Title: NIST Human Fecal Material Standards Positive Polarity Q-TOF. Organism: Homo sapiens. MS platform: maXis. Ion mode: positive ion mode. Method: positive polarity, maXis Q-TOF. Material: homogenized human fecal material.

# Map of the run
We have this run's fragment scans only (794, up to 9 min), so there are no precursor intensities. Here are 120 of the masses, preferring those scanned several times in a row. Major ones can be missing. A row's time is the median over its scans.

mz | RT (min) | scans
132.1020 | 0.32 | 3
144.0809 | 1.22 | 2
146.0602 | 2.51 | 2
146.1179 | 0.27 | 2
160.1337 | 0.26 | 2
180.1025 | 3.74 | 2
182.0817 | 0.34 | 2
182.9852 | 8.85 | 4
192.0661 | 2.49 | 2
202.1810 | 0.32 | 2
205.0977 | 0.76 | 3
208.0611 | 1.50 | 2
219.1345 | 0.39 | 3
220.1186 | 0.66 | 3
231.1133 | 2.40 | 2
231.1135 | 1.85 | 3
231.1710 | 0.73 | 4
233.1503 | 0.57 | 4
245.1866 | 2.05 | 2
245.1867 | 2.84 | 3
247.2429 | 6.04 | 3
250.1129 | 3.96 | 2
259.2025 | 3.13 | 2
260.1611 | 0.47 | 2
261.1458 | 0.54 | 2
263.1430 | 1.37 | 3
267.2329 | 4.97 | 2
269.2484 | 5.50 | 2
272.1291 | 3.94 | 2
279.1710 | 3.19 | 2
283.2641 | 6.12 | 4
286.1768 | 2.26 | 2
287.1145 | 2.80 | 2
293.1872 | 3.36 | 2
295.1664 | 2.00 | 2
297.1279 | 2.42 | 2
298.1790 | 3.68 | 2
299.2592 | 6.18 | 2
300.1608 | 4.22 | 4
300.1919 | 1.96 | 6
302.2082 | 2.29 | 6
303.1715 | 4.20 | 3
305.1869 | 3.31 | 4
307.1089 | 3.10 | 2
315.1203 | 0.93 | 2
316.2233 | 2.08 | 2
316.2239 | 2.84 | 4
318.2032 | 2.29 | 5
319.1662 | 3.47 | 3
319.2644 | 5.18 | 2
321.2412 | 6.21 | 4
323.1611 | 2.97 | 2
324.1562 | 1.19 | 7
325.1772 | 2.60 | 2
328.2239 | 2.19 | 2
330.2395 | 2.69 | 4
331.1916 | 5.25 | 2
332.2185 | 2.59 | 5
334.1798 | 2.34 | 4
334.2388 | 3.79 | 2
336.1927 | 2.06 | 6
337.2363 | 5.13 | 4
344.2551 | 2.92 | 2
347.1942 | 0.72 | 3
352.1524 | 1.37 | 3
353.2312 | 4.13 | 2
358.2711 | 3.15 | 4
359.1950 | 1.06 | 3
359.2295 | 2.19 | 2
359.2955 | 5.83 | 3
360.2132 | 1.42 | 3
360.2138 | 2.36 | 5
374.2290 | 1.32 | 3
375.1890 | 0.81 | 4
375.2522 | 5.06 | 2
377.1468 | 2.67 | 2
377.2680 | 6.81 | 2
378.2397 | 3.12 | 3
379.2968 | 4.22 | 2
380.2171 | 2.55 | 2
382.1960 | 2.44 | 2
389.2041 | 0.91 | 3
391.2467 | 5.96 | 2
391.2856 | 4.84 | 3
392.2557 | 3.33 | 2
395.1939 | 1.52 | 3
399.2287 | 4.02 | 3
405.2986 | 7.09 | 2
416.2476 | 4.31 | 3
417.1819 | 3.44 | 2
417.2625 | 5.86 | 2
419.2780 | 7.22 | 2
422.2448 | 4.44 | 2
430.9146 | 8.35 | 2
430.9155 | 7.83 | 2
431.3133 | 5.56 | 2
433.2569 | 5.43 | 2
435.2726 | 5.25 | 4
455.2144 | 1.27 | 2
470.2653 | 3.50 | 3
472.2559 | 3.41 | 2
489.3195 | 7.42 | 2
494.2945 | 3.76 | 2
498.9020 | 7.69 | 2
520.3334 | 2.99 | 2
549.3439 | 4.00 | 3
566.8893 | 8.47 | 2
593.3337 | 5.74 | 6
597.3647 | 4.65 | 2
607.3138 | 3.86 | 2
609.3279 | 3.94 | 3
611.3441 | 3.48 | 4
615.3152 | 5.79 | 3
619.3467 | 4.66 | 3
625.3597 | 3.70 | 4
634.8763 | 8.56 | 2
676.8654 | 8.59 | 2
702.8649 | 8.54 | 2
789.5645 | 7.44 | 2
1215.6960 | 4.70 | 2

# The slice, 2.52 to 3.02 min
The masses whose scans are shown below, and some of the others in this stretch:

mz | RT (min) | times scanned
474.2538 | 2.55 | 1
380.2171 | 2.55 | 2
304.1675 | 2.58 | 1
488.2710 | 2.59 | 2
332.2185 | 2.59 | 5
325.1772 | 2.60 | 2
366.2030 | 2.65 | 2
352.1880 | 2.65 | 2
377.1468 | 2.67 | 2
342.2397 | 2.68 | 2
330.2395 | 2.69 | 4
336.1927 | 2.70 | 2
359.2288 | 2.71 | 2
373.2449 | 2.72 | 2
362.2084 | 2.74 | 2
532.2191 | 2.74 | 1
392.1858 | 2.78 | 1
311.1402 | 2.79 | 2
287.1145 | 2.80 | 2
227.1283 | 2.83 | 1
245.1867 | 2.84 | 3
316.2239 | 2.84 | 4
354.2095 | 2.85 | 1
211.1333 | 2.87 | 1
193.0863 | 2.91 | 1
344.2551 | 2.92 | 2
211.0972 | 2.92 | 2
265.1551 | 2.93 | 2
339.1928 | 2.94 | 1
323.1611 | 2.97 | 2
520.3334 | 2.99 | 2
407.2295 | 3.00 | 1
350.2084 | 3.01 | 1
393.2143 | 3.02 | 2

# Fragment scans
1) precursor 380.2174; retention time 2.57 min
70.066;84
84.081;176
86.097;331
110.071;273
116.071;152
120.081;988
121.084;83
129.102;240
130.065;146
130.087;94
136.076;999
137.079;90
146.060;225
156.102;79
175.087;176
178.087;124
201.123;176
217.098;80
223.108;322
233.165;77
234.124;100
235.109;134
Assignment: Assigned ions: 136.076 C8H10NO+, 86.097 C5H12N+. [M+H]+ of C19H29N3O5; a weak lead is Leu-Thr-Phe, CC(C)CC(N)C(=O)NC(C(=O)NC(Cc1ccccc1)C(=O)O)C(C)O or something close to it.

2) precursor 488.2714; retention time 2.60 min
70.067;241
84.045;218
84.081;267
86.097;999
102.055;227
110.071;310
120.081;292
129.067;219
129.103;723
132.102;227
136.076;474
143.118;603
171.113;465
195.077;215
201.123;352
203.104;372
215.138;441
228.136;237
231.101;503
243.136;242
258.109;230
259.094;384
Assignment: C21H38N5O8+; most likely C21H37N5O8 as [M+H]+. No structure assigned. This scan alone may not settle the call.

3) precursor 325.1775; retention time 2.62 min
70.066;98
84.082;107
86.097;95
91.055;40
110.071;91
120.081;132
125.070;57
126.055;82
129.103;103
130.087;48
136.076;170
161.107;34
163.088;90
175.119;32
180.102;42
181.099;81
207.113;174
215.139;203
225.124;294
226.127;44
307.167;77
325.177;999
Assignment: Precursor loses H2O to 307.167. By mass alone: 136.076 C8H10NO+, 130.087 C6H12NO2+, 129.103 C6H13N2O+, 110.071 C5H8N3+, 86.097 C5H12N+. Commonly read as 136.076 (tyrosine immonium), 110.071 (histidine immonium), 86.097 (leucine or isoleucine immonium), though other structures fit. Formula candidates: C16H25N2O5+, score 0.25. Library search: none.

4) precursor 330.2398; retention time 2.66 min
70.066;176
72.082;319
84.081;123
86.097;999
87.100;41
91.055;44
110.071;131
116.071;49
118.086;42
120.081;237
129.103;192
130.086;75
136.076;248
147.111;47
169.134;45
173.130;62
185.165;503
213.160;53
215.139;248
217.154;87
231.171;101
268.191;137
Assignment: Fragments: 185.165 C10H21N2O+, 136.076 C8H10NO+, 86.097 C5H12N+, 72.082 C4H10N+. C16H32N3O4+; most likely C16H31N3O4 as [M+H]+. No structure assigned.
Chance of each structure for C16H31N3O4 [M+H]+: Leu-Val-Val, CC(C)CC(N)C(=O)NC(C(=O)NC(C(=O)O)C(C)C)C(C)C: 0.11; Ile-Val-Val, CCC(C)C(N)C(=O)NC(C(=O)NC(C(=O)O)C(C)C)C(C)C: 0.05; Val-Ile-Val, CCC(C)C(NC(=O)C(N)C(C)C)C(=O)NC(C(=O)O)C(C)C: 0.05; Val-Leu-Val, CC(C)CC(NC(=O)C(N)C(C)C)C(=O)NC(C(=O)O)C(C)C: 0.03; none of these: 0.76

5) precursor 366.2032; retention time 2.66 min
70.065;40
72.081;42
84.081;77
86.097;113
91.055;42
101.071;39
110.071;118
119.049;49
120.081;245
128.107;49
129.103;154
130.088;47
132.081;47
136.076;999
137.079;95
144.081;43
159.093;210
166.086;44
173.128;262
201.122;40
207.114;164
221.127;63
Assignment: Fragment formulas: 207.114 C11H15N2O2+, 173.128 C8H17N2O2+, 159.093 C10H11N2+, 136.076 C8H10NO+, 129.103 C6H13N2O+, 110.071 C5H8N3+. C18H28N3O5+; most likely C18H27N3O5 as [M+H]+. No structure assigned.
Chance of each structure for C18H27N3O5 [M+H]+: Ala-Tyr-Leu, CC(C)CC(NC(=O)C(Cc1ccc(O)cc1)NC(=O)C(C)N)C(=O)O: 0.05; Ala-Tyr-Ile, CCC(C)C(NC(=O)C(Cc1ccc(O)cc1)NC(=O)C(C)N)C(=O)O: 0.04; Tyr-Ala-Leu, CC(C)CC(NC(=O)C(C)NC(=O)C(N)Cc1ccc(O)cc1)C(=O)O: 0.04; none of these: 0.87

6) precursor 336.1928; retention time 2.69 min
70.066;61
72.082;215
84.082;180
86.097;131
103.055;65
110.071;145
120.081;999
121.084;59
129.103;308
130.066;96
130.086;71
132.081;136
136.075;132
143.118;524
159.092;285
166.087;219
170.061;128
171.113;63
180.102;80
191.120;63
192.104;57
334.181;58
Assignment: Assigned ions: 166.087 C9H12NO2+, 159.092 C10H11N2+, 143.118 C7H15N2O+, 129.103 C6H13N2O+. C17H26N3O4+; most likely C17H25N3O4 as [M+H]+. No structure assigned.
Chance of each structure for C17H25N3O4 [M+H]+: Gly-Leu-Phe, CC(C)CC(NC(=O)CN)C(=O)NC(Cc1ccccc1)C(=O)O: 0.14; Ala-Val-Phe, CC(N)C(=O)NC(C(=O)NC(Cc1ccccc1)C(=O)O)C(C)C: 0.06; Val-Ala-Phe, CC(NC(=O)C(N)C(C)C)C(=O)NC(Cc1ccccc1)C(=O)O: 0.06; Leu-Gly-Phe, CC(C)CC(N)C(=O)NCC(=O)NC(Cc1ccccc1)C(=O)O: 0.03; none of these: 0.71

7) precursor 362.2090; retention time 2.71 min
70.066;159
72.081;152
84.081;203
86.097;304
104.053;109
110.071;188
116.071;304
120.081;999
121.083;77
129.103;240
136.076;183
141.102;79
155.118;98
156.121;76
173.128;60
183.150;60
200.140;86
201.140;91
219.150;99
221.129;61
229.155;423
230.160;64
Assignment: By mass alone: 129.103 C6H13N2O+, 116.071 C5H10NO2+, 110.071 C5H8N3+, 86.097 C5H12N+, 84.081 C5H10N+. Commonly read as 110.071 (histidine immonium), 86.097 (leucine or isoleucine immonium), 84.081 (lysine or pipecolate immonium), though other structures fit. Formula candidates: C19H28N3O4+, score 0.14. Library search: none.

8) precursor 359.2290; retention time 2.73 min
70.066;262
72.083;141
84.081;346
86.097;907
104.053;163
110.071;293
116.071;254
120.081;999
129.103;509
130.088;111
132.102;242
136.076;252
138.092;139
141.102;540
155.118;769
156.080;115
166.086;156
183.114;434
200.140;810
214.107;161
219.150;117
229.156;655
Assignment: Peaks explained: 229.156 C11H21N2O3+, 200.140 C9H18N3O2+, 155.118 C8H15N2O+, 141.102 C7H13N2O+, 129.103 C6H13N2O+, 86.097 C5H12N+. Tentative composition C16H31N4O5+.

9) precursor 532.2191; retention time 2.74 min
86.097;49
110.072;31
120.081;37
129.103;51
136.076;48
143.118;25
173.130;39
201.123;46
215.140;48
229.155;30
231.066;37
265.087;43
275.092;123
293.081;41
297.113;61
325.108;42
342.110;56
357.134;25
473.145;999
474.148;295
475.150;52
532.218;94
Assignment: Precursor loses C3H9N to 473.145. By mass alone: 129.103 C6H13N2O+. No confident formula. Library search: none.

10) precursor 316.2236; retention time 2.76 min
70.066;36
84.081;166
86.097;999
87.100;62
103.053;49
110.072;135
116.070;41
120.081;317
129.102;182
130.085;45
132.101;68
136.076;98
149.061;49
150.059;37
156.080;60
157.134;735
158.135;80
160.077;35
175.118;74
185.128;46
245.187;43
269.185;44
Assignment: Fragment formulas: 157.134 C8H17N2O+, 129.102 C6H13N2O+, 86.097 C5H12N+. [M+H]+ of C15H29N3O4; a weak lead is Ala-Leu-Ile, CCC(C)C(NC(=O)C(CC(C)C)NC(=O)C(C)N)C(=O)O or something close to it.

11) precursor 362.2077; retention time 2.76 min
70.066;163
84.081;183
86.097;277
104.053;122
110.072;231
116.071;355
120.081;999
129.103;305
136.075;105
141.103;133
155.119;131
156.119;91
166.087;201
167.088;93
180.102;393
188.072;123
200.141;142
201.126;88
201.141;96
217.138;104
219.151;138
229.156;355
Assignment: Tentative composition C19H28N3O4+. This ion alone may not settle the call.

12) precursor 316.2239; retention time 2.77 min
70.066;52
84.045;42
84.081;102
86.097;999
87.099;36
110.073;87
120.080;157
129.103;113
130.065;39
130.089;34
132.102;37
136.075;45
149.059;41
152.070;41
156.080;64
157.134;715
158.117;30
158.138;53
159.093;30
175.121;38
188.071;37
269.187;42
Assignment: Fragments: 157.134 C8H17N2O+, 129.103 C6H13N2O+, 86.097 C5H12N+, 84.081 C5H10N+. [M+H]+ of C15H29N3O4; a weak lead is Ala-Leu-Ile, CCC(C)C(NC(=O)C(CC(C)C)NC(=O)C(C)N)C(=O)O or something close to it.

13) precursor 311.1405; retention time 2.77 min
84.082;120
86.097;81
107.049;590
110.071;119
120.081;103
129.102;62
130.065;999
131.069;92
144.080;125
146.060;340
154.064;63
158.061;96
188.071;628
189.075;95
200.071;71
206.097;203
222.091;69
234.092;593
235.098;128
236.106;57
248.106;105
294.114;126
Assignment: Precursor loses NH3 to 294.114. Assigned product ions: 234.092 C16H12NO+, 188.071 C11H10NO2+, 130.065 C9H8N+. [M+H]+ of C18H18N2O3; a weak lead is O=C(O)C(Cc1c[nH]c2ccccc12)NCc1ccc(O)cc1 or something close to it.
Chance of each structure for C18H18N2O3 [M+H]+: O=C(O)C(Cc1c[nH]c2ccccc12)NCc1ccc(O)cc1: 0.28; O=C(O)C(Cc1c[nH]c2ccccc12)NCc1ccccc1O: 0.04; none of these: 0.68

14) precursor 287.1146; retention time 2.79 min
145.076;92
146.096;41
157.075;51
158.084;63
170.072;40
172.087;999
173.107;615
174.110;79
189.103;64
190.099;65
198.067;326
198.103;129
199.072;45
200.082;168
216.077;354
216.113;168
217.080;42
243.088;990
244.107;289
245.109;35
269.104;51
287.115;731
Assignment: Fragments: 243.088 C12H11N4O2+, 216.113 C12H14N3O+, 216.077 C11H10N3O2+, 198.067 C11H8N3O+, 173.107 C11H13N2+, 172.087 C10H10N3+. Likely 10-(2-hydroxyethyl)-7,8-dimethylbenzo[g]pteridine-2,4-dione, Cc1cc2nc3c(=O)[nH]c(=O)nc-3n(CCO)c2cc1C (C14H14N4O3, [M+H]+). Class: Pteridines and derivatives.
Chance of each structure for C14H14N4O3 [M+H]+: 10-(2-hydroxyethyl)-7,8-dimethylbenzo[g]pteridine-2,4-dione, Cc1cc2nc3c(=O)[nH]c(=O)nc-3n(CCO)c2cc1C: 0.77; none of these: 0.23

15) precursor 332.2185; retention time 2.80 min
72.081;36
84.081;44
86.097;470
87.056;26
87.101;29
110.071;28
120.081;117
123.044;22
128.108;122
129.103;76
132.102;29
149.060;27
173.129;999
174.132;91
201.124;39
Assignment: Fragment formulas: 173.129 C8H17N2O2+, 128.108 C7H14NO+, 86.097 C5H12N+. C15H30N3O5+; most likely C15H29N3O5 as [M+H]+. No structure assigned. Class: Carboxylic acids and derivatives.
Chance of each structure for C15H29N3O5 [M+H]+: Ser-Ile-Ile, CCC(C)C(NC(=O)C(NC(=O)C(N)CO)C(C)CC)C(=O)O: 0.16; Ser-Ile-Leu, CCC(C)C(NC(=O)C(N)CO)C(=O)NC(CC(C)C)C(=O)O: 0.10; Ser-Leu-Leu, CC(C)CC(NC(=O)C(CC(C)C)NC(=O)C(N)CO)C(=O)O: 0.04; Ser-Leu-Ile, CCC(C)C(NC(=O)C(CC(C)C)NC(=O)C(N)CO)C(=O)O: 0.04; none of these: 0.66

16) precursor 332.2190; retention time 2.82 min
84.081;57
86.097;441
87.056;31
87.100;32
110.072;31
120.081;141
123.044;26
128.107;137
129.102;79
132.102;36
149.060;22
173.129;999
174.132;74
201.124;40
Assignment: C15H30N3O5+; most likely C15H29N3O5 as [M+H]+. No structure assigned. Class: Carboxylic acids and derivatives.
Chance of each structure for C15H29N3O5 [M+H]+: Ser-Ile-Ile, CCC(C)C(NC(=O)C(NC(=O)C(N)CO)C(C)CC)C(=O)O: 0.16; Ser-Ile-Leu, CCC(C)C(NC(=O)C(N)CO)C(=O)NC(CC(C)C)C(=O)O: 0.10; Ser-Leu-Leu, CC(C)CC(NC(=O)C(CC(C)C)NC(=O)C(N)CO)C(=O)O: 0.04; Ser-Leu-Ile, CCC(C)C(NC(=O)C(CC(C)C)NC(=O)C(N)CO)C(=O)O: 0.04; none of these: 0.66

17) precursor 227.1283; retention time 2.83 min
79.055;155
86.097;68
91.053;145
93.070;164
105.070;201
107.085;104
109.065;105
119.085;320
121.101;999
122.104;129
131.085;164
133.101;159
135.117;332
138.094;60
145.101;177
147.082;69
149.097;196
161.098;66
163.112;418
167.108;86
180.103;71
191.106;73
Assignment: C12H19O4+; most likely C12H18O4 as [M+H]+. No structure assigned.
Chance of each structure for C12H18O4 [M+H]+: 12-hydroxyjasmonic acid, O=C(O)CC1CCC(=O)C1CC=CCCO: 0.16; 5-[4-(5-oxooxolan-2-yl)butyl]oxolan-2-one, O=C1CCC(CCCCC2CCC(=O)O2)O1: 0.10; 3-(2-oxo-1-oxaspiro[4.5]decan-4-yl)propanoic acid, O=C(O)CCC1CC(=O)OC12CCCCC2: 0.03; none of these: 0.71

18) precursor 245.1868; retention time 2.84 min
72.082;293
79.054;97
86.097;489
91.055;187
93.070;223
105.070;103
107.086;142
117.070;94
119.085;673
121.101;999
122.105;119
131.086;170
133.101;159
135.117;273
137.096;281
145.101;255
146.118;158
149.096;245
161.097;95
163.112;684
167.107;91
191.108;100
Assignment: Tentative composition C12H25N2O3+. This scan alone may not settle the call.

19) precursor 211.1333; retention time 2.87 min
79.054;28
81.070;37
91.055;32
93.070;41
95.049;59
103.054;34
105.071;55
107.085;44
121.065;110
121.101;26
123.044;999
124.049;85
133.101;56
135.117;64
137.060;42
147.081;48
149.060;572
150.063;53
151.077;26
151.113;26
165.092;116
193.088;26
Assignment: Assigned ions: 149.060 C9H9O2+, 135.117 C10H15+, 133.101 C10H13+, 123.044 C7H7O2+, 121.065 C8H9O+, 95.049 C6H7O+. C12H19O3+; most likely C12H18O3 as [M+H]+. No structure assigned.

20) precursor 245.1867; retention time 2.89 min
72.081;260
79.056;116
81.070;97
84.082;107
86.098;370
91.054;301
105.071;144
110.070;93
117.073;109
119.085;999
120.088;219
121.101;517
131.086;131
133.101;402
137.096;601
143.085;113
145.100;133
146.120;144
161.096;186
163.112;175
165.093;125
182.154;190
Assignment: [M+H]+ of C12H24N2O3; a weak lead is Leucylleucine, CC(C)CC(N)C(=O)NC(CC(C)C)C(=O)O or something close to it. Class: Carboxylic acids and derivatives. This scan alone may not settle the call.
Chance of each structure for C12H24N2O3 [M+H]+: Leucylleucine, CC(C)CC(N)C(=O)NC(CC(C)C)C(=O)O: 0.08; H-Leu-Ile-OH, CCC(C)C(NC(=O)C(N)CC(C)C)C(=O)O: 0.04; 2-(2-aminohexanoylamino)-4-methylpentanoic acid, CCCCC(N)C(=O)NC(CC(C)C)C(=O)O: 0.03; none of these: 0.85

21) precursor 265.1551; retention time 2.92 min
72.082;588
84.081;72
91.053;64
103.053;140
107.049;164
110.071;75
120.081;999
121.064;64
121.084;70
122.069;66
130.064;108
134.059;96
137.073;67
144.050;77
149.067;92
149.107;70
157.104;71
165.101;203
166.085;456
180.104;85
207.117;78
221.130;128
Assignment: Assigned product ions: 221.130 C12H17N2O2+, 149.107 C9H13N2+, 121.064 C8H9O+, 107.049 C7H7O+, 84.081 C5H10N+, 72.082 C4H10N+. [M+H]+ of C14H20N2O3; probably Valylphenylalanine, CC(C)C(N)C(=O)NC(Cc1ccccc1)C(=O)O or a near isomer. Class: Carboxylic acids and derivatives.
Chance of each structure for C14H20N2O3 [M+H]+: Valylphenylalanine, CC(C)C(N)C(=O)NC(Cc1ccccc1)C(=O)O: 0.23; 2-(2-aminopentanoylamino)-3-phenylpropanoic acid, CCCC(N)C(=O)NC(Cc1ccccc1)C(=O)O (in silico): 0.03; none of these: 0.74

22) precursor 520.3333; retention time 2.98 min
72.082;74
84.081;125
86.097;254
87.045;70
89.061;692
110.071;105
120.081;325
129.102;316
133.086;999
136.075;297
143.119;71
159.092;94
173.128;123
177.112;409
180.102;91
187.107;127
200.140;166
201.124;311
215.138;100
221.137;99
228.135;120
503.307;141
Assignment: Peaks explained: 503.307 C22H47O12+, 180.102 C10H14NO2+, 177.112 C8H17O4+, 133.086 C6H13O3+, 89.061 C4H9O2+. Composition C22H50NO12+; not identified further. Class: Organooxygen compounds.

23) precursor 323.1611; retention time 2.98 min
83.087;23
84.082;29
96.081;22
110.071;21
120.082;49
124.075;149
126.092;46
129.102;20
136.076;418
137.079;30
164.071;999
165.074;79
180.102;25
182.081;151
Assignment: Fragment formulas: 182.081 C9H12NO3+, 164.071 C9H10NO2+, 136.076 C8H10NO+, 124.075 C7H10NO+. Composition C16H23N2O5+; not identified further.

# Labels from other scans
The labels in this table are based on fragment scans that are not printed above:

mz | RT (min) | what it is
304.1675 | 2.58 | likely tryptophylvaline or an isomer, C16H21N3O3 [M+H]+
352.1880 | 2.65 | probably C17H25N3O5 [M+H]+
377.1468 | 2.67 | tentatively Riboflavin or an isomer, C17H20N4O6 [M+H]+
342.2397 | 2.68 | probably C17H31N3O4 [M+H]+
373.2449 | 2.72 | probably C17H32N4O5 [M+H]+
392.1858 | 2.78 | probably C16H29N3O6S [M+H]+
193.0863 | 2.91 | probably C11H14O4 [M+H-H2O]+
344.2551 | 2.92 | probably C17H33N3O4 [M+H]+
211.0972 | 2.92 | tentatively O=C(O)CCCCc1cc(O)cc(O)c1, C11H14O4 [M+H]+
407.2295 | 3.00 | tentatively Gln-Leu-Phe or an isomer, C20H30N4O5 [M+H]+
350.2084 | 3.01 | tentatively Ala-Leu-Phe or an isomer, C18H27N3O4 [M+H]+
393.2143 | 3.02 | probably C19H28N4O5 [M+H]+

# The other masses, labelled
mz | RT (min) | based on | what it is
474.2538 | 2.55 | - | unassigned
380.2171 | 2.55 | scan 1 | tentatively Leu-Thr-Phe or an isomer, C19H29N3O5 [M+H]+
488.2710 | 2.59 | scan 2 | probably C21H37N5O8 [M+H]+
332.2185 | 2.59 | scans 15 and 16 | probably C15H29N3O5 [M+H]+
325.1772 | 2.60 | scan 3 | unassigned
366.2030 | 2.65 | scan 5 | probably C18H27N3O5 [M+H]+
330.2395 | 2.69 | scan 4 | probably C16H31N3O4 [M+H]+
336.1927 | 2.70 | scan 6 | probably C17H25N3O4 [M+H]+
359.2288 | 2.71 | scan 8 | tentatively C16H31N4O5+
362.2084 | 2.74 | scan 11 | tentatively C19H28N3O4+
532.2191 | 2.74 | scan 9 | unassigned
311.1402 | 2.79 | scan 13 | tentatively O=C(O)C(Cc1c[nH]c2ccccc12)NCc1ccc(O)cc1 or an isomer, C18H18N2O3 [M+H]+
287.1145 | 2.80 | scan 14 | likely 10-(2-hydroxyethyl)-7,8-dimethylbenzo[g]pteridine-2,4-dione, C14H14N4O3 [M+H]+
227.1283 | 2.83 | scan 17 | probably C12H18O4 [M+H]+
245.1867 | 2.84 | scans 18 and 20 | tentatively Leucylleucine or an isomer, C12H24N2O3 [M+H]+
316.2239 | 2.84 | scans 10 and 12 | tentatively Ala-Leu-Ile or an isomer, C15H29N3O4 [M+H]+
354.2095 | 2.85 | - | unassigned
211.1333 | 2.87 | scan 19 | probably C12H18O3 [M+H]+
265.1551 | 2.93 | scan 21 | likely Valylphenylalanine or an isomer, C14H20N2O3 [M+H]+
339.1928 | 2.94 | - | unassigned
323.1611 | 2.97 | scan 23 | C16H23N2O5+
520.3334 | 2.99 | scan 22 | C22H50NO12+, in a PEG-type series, so probably a contaminant